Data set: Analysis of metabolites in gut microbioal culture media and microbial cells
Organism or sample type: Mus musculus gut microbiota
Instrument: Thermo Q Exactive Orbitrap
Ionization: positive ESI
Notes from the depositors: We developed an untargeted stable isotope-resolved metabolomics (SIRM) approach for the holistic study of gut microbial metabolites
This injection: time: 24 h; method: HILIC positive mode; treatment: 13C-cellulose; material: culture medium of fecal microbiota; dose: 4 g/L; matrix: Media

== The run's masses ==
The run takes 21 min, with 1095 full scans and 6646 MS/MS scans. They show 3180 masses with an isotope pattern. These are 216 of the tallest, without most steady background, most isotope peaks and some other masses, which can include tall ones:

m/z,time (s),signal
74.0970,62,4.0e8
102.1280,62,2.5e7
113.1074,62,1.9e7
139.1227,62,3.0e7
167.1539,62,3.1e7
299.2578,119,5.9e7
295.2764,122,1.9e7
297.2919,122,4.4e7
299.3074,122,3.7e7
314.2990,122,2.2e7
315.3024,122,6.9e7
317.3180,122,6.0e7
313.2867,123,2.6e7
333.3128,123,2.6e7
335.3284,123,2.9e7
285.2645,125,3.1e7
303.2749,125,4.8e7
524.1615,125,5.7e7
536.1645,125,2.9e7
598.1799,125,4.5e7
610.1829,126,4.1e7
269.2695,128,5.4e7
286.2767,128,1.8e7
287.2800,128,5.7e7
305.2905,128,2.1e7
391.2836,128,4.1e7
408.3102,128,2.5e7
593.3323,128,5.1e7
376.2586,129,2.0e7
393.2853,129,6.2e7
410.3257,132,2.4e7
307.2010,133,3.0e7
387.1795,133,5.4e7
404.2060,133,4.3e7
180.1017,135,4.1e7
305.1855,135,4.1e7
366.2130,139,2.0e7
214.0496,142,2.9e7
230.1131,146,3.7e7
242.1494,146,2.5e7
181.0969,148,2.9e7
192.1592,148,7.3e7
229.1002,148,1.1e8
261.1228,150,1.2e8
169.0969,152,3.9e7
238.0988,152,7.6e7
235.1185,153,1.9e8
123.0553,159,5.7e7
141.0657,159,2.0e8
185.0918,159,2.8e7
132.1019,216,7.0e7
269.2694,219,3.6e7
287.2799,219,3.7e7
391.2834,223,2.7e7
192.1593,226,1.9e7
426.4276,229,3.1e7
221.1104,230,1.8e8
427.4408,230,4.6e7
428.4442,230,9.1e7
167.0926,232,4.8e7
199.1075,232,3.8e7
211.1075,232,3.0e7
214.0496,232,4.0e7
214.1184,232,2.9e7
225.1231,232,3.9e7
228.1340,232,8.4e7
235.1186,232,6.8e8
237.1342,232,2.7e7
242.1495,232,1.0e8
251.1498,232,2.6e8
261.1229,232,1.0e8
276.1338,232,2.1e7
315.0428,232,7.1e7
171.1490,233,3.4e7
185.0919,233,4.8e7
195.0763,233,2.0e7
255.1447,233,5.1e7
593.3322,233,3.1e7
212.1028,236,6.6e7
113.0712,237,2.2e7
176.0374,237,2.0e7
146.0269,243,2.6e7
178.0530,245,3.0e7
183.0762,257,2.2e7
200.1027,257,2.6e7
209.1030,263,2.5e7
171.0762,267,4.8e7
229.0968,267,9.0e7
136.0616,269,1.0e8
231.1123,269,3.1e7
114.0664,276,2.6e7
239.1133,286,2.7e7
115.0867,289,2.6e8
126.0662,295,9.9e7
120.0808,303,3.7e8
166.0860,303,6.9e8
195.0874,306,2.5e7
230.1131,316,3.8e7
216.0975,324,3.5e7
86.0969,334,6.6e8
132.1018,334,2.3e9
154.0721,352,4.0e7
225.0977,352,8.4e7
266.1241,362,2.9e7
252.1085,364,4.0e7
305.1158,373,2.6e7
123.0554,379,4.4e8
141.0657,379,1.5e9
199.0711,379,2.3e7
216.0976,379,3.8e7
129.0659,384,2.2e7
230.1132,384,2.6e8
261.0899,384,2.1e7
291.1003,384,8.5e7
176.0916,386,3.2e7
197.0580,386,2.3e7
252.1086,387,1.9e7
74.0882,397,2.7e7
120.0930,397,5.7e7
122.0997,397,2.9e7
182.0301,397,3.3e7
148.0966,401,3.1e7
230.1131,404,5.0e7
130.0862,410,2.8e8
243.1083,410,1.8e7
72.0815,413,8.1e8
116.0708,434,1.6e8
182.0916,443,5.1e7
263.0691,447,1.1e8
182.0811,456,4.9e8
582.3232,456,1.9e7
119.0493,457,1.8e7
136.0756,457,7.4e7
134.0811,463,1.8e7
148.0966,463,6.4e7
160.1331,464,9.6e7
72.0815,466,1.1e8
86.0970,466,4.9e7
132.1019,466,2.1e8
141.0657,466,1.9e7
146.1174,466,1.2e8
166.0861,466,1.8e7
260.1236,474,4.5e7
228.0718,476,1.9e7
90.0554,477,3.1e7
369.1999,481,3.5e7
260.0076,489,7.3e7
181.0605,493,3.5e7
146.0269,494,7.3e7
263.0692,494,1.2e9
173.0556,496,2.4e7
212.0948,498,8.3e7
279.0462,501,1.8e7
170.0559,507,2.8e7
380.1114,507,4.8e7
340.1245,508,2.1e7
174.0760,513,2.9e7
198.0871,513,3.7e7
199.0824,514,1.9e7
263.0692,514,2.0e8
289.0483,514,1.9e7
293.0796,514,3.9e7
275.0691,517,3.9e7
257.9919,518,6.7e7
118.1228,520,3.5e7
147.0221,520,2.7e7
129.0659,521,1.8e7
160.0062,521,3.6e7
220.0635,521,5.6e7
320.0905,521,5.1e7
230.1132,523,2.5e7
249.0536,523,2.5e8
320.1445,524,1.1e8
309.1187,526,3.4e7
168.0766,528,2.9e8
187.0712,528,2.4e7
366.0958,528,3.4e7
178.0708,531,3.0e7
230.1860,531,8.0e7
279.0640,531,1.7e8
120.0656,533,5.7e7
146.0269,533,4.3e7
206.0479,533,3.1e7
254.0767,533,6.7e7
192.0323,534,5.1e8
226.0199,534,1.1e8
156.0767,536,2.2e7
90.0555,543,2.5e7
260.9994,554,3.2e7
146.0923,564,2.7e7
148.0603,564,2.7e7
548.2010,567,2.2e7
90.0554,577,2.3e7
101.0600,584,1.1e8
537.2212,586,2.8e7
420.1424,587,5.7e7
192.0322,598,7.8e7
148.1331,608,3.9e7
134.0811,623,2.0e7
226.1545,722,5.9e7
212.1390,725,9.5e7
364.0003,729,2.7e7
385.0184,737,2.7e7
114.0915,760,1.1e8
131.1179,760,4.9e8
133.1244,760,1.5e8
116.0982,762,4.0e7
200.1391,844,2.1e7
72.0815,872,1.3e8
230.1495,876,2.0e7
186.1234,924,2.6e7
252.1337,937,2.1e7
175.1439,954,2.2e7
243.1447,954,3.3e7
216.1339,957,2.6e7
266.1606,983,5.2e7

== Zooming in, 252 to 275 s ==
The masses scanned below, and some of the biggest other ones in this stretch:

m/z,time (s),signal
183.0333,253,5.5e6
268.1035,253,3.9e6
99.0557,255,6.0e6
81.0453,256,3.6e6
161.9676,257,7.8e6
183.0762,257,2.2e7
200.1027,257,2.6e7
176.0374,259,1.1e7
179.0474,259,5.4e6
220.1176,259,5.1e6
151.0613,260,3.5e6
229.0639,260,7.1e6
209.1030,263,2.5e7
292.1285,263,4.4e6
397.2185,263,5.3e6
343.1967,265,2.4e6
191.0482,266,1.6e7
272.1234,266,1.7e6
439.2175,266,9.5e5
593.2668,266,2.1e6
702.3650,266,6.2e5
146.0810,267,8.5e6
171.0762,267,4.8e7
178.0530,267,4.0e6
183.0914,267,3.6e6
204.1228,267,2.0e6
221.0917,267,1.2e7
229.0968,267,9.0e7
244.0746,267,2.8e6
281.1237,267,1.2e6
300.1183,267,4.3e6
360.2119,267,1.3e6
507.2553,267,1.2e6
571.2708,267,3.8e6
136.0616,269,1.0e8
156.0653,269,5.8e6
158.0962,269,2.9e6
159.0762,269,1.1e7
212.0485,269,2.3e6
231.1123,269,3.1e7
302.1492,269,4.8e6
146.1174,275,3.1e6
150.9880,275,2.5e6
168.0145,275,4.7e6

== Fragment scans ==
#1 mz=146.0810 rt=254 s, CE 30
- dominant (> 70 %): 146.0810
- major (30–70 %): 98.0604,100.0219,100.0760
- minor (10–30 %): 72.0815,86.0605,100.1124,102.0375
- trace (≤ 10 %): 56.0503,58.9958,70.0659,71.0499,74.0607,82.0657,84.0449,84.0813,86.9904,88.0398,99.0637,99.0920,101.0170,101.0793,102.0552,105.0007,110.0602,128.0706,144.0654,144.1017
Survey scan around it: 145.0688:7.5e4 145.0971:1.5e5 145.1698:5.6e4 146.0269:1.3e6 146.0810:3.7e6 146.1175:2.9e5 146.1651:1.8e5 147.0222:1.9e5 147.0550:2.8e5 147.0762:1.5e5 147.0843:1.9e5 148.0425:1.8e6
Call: Ion C6H12NO3+, likely [M+H]+ of C6H11NO3; structure open.

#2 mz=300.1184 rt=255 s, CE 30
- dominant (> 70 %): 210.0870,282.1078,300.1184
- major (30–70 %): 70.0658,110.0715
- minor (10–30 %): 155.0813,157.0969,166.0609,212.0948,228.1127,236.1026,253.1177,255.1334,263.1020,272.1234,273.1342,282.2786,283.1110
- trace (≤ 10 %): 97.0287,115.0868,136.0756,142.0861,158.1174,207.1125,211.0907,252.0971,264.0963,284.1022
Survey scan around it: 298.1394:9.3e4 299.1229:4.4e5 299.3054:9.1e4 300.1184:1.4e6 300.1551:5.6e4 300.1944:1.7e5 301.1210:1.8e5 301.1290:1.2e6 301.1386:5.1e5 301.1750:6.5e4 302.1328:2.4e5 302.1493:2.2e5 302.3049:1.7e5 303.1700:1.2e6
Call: Formula only (level 4): C12H17N3O6, [M+H]+.

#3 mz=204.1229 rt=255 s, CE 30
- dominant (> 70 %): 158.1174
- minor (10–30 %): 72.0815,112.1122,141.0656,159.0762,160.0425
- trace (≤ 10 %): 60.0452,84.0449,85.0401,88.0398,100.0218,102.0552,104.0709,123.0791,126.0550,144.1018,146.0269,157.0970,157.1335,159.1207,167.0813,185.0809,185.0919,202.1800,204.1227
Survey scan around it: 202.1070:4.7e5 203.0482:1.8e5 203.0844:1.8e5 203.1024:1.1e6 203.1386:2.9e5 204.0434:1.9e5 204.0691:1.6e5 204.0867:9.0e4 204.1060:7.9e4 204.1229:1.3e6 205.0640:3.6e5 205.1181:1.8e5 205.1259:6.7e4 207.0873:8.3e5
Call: Fragment formulas: 158.1174 C8H16NO2+, 112.1122 C7H14N+, 72.0815 C4H10N+. The ion is C9H18NO4+. Class: Carboxylic acids and derivatives.

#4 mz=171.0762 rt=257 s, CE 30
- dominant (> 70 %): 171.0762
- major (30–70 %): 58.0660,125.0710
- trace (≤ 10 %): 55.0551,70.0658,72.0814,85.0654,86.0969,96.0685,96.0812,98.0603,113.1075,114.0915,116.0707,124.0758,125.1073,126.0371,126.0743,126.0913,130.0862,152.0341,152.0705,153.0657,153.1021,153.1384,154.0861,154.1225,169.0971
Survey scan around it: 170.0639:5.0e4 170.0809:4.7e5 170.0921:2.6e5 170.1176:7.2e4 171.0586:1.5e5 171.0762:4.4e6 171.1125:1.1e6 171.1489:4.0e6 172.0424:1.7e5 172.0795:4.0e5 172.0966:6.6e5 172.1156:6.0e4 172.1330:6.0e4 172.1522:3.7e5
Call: Ion C7H11N2O3+, likely [M+H]+ of C7H10N2O3; structure open.
Structure candidates for C7H10N2O3 [M+H]+, most likely first: 1-methyl-5-imidazolelactic acid, Cn1cncc1CC(O)C(=O)O: 0.29 | none of these: 0.71

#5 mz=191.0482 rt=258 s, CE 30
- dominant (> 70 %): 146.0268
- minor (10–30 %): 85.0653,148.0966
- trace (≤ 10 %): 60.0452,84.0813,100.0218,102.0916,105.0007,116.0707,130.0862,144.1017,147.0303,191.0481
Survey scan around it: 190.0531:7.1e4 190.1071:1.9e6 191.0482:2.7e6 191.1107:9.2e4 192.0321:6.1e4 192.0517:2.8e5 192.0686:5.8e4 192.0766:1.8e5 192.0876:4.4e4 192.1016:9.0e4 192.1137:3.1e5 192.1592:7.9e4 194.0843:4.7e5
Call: Peaks explained: 146.0268 C5H8NO2S+, 100.0218 C4H6NS+, 85.0653 C5H9O+, 60.0452 C2H6NO+. Ion C6H11N2O3S+, likely [M+H]+ of C6H10N2O3S; structure open. Class: Carboxylic acids and derivatives.

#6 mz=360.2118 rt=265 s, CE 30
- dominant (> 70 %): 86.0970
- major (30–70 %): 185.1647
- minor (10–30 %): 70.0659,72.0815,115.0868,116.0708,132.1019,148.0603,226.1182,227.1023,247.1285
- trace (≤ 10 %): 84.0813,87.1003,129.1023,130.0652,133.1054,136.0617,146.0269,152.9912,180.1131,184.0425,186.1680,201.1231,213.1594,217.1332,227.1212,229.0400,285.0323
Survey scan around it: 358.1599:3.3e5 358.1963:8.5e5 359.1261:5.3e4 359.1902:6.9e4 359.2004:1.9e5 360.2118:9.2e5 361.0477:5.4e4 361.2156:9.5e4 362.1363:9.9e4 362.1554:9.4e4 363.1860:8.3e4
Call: Assigned ions: 185.1647 C10H21N2O+, 132.1019 C6H14NO2+, 86.0970 C5H12N+, 72.0815 C4H10N+. Ion C16H30N3O6+, likely [M+H]+ of C16H29N3O6; structure open. Class: Polypeptides.
Structure candidates for C16H29N3O6 [M+H]+, most likely first: Val-Ile-Glu, CCC(C)C(NC(=O)C(N)C(C)C)C(=O)NC(CCC(=O)O)C(=O)O: 0.06 | Leu-Val-Glu, CC(C)CC(N)C(=O)NC(C(=O)NC(CCC(=O)O)C(=O)O)C(C)C: 0.04 | Ile-Val-Glu, CCC(C)C(N)C(=O)NC(C(=O)NC(CCC(=O)O)C(=O)O)C(C)C: 0.04 | none of these: 0.86

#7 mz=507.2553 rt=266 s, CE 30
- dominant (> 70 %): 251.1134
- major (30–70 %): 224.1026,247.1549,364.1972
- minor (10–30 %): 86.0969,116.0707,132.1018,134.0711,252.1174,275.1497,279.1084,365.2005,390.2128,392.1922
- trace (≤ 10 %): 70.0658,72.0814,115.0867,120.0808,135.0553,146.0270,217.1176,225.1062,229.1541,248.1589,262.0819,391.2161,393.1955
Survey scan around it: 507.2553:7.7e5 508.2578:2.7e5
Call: Small ions: 134.0711 C7H8N3+, 116.0707 C5H10NO2+, 86.0969 C5H12N+, 72.0814 C4H10N+, 70.0658 C4H8N+. Possible markers: 86.0969 (leucine or isoleucine immonium).

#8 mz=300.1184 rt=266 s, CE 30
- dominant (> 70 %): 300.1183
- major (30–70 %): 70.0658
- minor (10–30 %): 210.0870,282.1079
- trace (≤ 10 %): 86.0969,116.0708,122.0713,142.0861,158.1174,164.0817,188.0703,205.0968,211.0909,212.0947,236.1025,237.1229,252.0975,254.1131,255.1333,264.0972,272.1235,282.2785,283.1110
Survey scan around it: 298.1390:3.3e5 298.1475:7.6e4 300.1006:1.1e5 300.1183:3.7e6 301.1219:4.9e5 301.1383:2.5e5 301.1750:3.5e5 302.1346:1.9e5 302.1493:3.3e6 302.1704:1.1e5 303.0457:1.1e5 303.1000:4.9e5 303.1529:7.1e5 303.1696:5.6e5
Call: Ion C12H18N3O6+; neutral C12H17N3O6, RDBE 6; structure open.

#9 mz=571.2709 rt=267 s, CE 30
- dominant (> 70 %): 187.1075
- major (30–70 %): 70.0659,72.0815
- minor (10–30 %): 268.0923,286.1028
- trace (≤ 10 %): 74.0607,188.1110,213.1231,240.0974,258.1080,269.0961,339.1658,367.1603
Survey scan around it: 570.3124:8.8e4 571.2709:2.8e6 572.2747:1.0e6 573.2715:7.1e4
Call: Fragments: 187.1075 C8H15N2O3+, 72.0815 C4H10N+, 70.0659 C4H8N+. Ion formula probably C24H39N6O10+.

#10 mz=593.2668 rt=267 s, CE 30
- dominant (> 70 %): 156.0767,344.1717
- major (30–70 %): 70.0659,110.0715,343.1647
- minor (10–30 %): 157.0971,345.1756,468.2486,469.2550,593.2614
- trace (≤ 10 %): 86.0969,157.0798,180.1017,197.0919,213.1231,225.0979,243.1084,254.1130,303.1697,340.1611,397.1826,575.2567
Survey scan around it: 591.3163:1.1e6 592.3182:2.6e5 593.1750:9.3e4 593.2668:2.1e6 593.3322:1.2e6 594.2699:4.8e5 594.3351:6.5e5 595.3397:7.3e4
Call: Small ions: 156.0767 C6H10N3O2+, 86.0969 C5H12N+, 70.0659 C4H8N+. Possible markers: 70.0659 (proline immonium). Tentative formulas, best first: C24H41N4O13+, score 0.43.

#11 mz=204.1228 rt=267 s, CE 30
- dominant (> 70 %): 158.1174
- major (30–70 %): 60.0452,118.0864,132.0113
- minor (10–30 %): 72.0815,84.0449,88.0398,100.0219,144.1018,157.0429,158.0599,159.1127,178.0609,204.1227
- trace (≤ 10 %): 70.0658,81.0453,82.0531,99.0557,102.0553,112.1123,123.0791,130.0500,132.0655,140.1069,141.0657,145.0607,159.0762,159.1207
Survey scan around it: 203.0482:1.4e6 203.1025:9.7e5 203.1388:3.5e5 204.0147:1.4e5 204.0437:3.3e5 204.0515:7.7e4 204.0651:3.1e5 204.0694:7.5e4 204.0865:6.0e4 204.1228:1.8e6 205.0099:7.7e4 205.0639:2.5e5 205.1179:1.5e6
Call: The ion is C9H18NO4+. Class: Carboxylic acids and derivatives.

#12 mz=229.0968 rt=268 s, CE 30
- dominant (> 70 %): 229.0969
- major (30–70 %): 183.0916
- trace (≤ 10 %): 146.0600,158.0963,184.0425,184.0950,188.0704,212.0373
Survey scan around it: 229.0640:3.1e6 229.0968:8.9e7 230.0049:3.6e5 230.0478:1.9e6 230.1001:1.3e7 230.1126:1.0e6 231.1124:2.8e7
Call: Losses from the precursor: CH2O2 to 183.0916. Assigned ions: 188.0704 C11H10NO2+, 183.0916 C12H11N2+, 158.0963 C11H12N+. [M+H]+ of C13H12N2O2; best candidate, uncertain: CC1=NC(C(=O)O)Cc2c1[nH]c1ccccc21.
Structure candidates for C13H12N2O2 [M+H]+, most likely first: CC1=NC(C(=O)O)Cc2c1[nH]c1ccccc21: 0.55 | none of these: 0.45

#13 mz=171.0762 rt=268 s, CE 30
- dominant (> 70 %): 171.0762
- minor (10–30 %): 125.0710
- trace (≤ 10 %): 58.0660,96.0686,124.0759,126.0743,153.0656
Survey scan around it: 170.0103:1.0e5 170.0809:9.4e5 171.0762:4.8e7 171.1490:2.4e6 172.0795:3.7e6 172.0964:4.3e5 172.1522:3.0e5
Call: Losses from the precursor: CH2O2 to 125.0710. Fragments: 153.0656 C7H9N2O2+, 125.0710 C6H9N2O+, 58.0660 C3H8N+. [M+H]+ of C7H10N2O3; a weak lead is 1-methyl-5-imidazolelactic acid, Cn1cncc1CC(O)C(=O)O or something close to it. Class: Azoles.
Structure candidates for C7H10N2O3 [M+H]+, most likely first: 1-methyl-5-imidazolelactic acid, Cn1cncc1CC(O)C(=O)O: 0.31 | none of these: 0.69

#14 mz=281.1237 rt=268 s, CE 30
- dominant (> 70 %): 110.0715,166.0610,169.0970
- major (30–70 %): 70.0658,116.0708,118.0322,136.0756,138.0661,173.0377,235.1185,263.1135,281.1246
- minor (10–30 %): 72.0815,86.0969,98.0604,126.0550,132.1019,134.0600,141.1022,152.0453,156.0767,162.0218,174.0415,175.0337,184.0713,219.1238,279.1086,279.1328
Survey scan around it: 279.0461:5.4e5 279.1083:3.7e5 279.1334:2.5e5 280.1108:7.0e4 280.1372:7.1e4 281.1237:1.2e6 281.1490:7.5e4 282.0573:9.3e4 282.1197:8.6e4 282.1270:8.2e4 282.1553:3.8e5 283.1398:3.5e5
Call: Assigned ions: 169.0970 C8H13N2O2+, 166.0610 C7H8N3O2+, 110.0715 C5H8N3+. Ion formula probably C12H17N4O4+.

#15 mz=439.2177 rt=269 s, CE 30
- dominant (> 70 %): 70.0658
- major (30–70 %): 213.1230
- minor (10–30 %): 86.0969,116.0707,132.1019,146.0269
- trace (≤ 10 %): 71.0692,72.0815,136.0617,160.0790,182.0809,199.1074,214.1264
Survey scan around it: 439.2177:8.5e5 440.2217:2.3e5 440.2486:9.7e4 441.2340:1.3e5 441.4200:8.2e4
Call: Ion C20H31N4O7+, likely [M+H]+ of C20H30N4O7; structure open.
Structure candidates for C20H30N4O7 [M+H]+, most likely first: O=C(O)CCC(NC(=O)C1CCCN1)C(=O)N1CCCC1C(=O)N1CCCC1C(=O)O (in silico): 0.11 | NC(CCC(=O)O)C(=O)N1CCCC1C(=O)N1CCCC1C(=O)N1CCCC1C(=O)O (in silico): 0.08 | none of these: 0.81

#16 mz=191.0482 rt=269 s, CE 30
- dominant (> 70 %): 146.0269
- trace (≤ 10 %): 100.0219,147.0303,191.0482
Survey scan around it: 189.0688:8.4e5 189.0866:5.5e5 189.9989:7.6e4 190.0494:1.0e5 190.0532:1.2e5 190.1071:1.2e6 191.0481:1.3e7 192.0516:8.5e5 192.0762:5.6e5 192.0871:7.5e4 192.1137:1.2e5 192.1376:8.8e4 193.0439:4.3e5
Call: Ion C6H11N2O3S+, likely [M+H]+ of C6H10N2O3S; structure open. Class: Carboxylic acids and derivatives.

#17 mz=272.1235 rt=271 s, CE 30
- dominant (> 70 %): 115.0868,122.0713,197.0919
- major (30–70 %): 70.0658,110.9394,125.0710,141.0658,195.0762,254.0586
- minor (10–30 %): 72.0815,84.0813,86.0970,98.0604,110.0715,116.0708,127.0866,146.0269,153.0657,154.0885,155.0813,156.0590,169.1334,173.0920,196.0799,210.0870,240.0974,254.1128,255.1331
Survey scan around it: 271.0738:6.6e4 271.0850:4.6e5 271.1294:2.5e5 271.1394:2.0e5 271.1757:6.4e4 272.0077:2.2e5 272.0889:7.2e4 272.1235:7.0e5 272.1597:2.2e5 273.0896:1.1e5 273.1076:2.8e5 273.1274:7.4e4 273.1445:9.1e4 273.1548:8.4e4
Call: Peaks explained: 197.0919 C9H13N2O3+, 122.0713 C6H8N3+. Ion formula probably C11H18N3O5+.

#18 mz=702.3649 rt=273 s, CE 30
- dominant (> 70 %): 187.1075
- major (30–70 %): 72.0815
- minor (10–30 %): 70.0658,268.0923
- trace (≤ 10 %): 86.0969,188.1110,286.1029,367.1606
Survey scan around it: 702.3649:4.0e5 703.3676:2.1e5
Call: Small ions: 72.0815 C4H10N+, 70.0658 C4H8N+. Possible markers: 70.0658 (proline immonium).

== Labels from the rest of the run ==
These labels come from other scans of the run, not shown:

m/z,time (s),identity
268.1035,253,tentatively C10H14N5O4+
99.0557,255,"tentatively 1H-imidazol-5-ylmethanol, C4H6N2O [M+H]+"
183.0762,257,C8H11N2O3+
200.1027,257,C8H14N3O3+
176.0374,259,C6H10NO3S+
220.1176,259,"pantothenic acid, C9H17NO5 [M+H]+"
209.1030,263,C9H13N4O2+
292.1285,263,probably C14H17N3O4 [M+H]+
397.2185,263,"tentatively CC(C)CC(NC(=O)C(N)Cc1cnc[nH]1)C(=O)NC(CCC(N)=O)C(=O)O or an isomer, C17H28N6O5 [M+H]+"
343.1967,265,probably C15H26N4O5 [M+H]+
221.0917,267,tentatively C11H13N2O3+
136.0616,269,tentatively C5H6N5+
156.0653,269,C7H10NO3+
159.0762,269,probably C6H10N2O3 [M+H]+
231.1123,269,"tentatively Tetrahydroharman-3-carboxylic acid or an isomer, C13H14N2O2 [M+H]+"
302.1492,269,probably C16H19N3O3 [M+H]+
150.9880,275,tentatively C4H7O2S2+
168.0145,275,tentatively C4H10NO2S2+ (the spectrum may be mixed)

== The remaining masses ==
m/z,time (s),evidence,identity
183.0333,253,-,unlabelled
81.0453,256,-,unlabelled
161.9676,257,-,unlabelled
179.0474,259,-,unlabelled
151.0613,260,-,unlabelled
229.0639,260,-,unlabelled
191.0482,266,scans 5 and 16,probably C6H10N2O3S [M+H]+
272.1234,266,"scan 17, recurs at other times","tentatively C11H18N3O5+ (perhaps background, or a peak's tail)"
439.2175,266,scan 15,probably C20H30N4O7 [M+H]+
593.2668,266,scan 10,unlabelled
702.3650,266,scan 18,unlabelled
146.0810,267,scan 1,probably C6H11NO3 [M+H]+
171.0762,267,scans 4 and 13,"tentatively 1-methyl-5-imidazolelactic acid or an isomer, C7H10N2O3 [M+H]+"
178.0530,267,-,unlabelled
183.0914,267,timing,probably an in-source fragment of the molecule that gives 229.0968 (tentatively CC1=NC(C(=O)O)Cc2c1[nH]c1ccccc21)
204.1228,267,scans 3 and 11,C9H18NO4+
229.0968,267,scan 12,"tentatively CC1=NC(C(=O)O)Cc2c1[nH]c1ccccc21, C13H12N2O2 [M+H]+"
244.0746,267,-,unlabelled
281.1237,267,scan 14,tentatively C12H17N4O4+
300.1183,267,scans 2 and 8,probably C12H17N3O6 [M+H]+
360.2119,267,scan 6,probably C16H29N3O6 [M+H]+
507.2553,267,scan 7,unlabelled
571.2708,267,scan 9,tentatively C24H39N6O10+
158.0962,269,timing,probably an in-source fragment of the molecule that gives 229.0968 (tentatively CC1=NC(C(=O)O)Cc2c1[nH]c1ccccc21)
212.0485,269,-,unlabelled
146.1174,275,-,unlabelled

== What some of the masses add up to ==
- At 267 s, 3 masses probably come from one molecule, tentatively CC1=NC(C(=O)O)Cc2c1[nH]c1ccccc21 (C13H12N2O2): 229.0968 [M+H]+, 158.0962 fragment and 183.0914 fragment.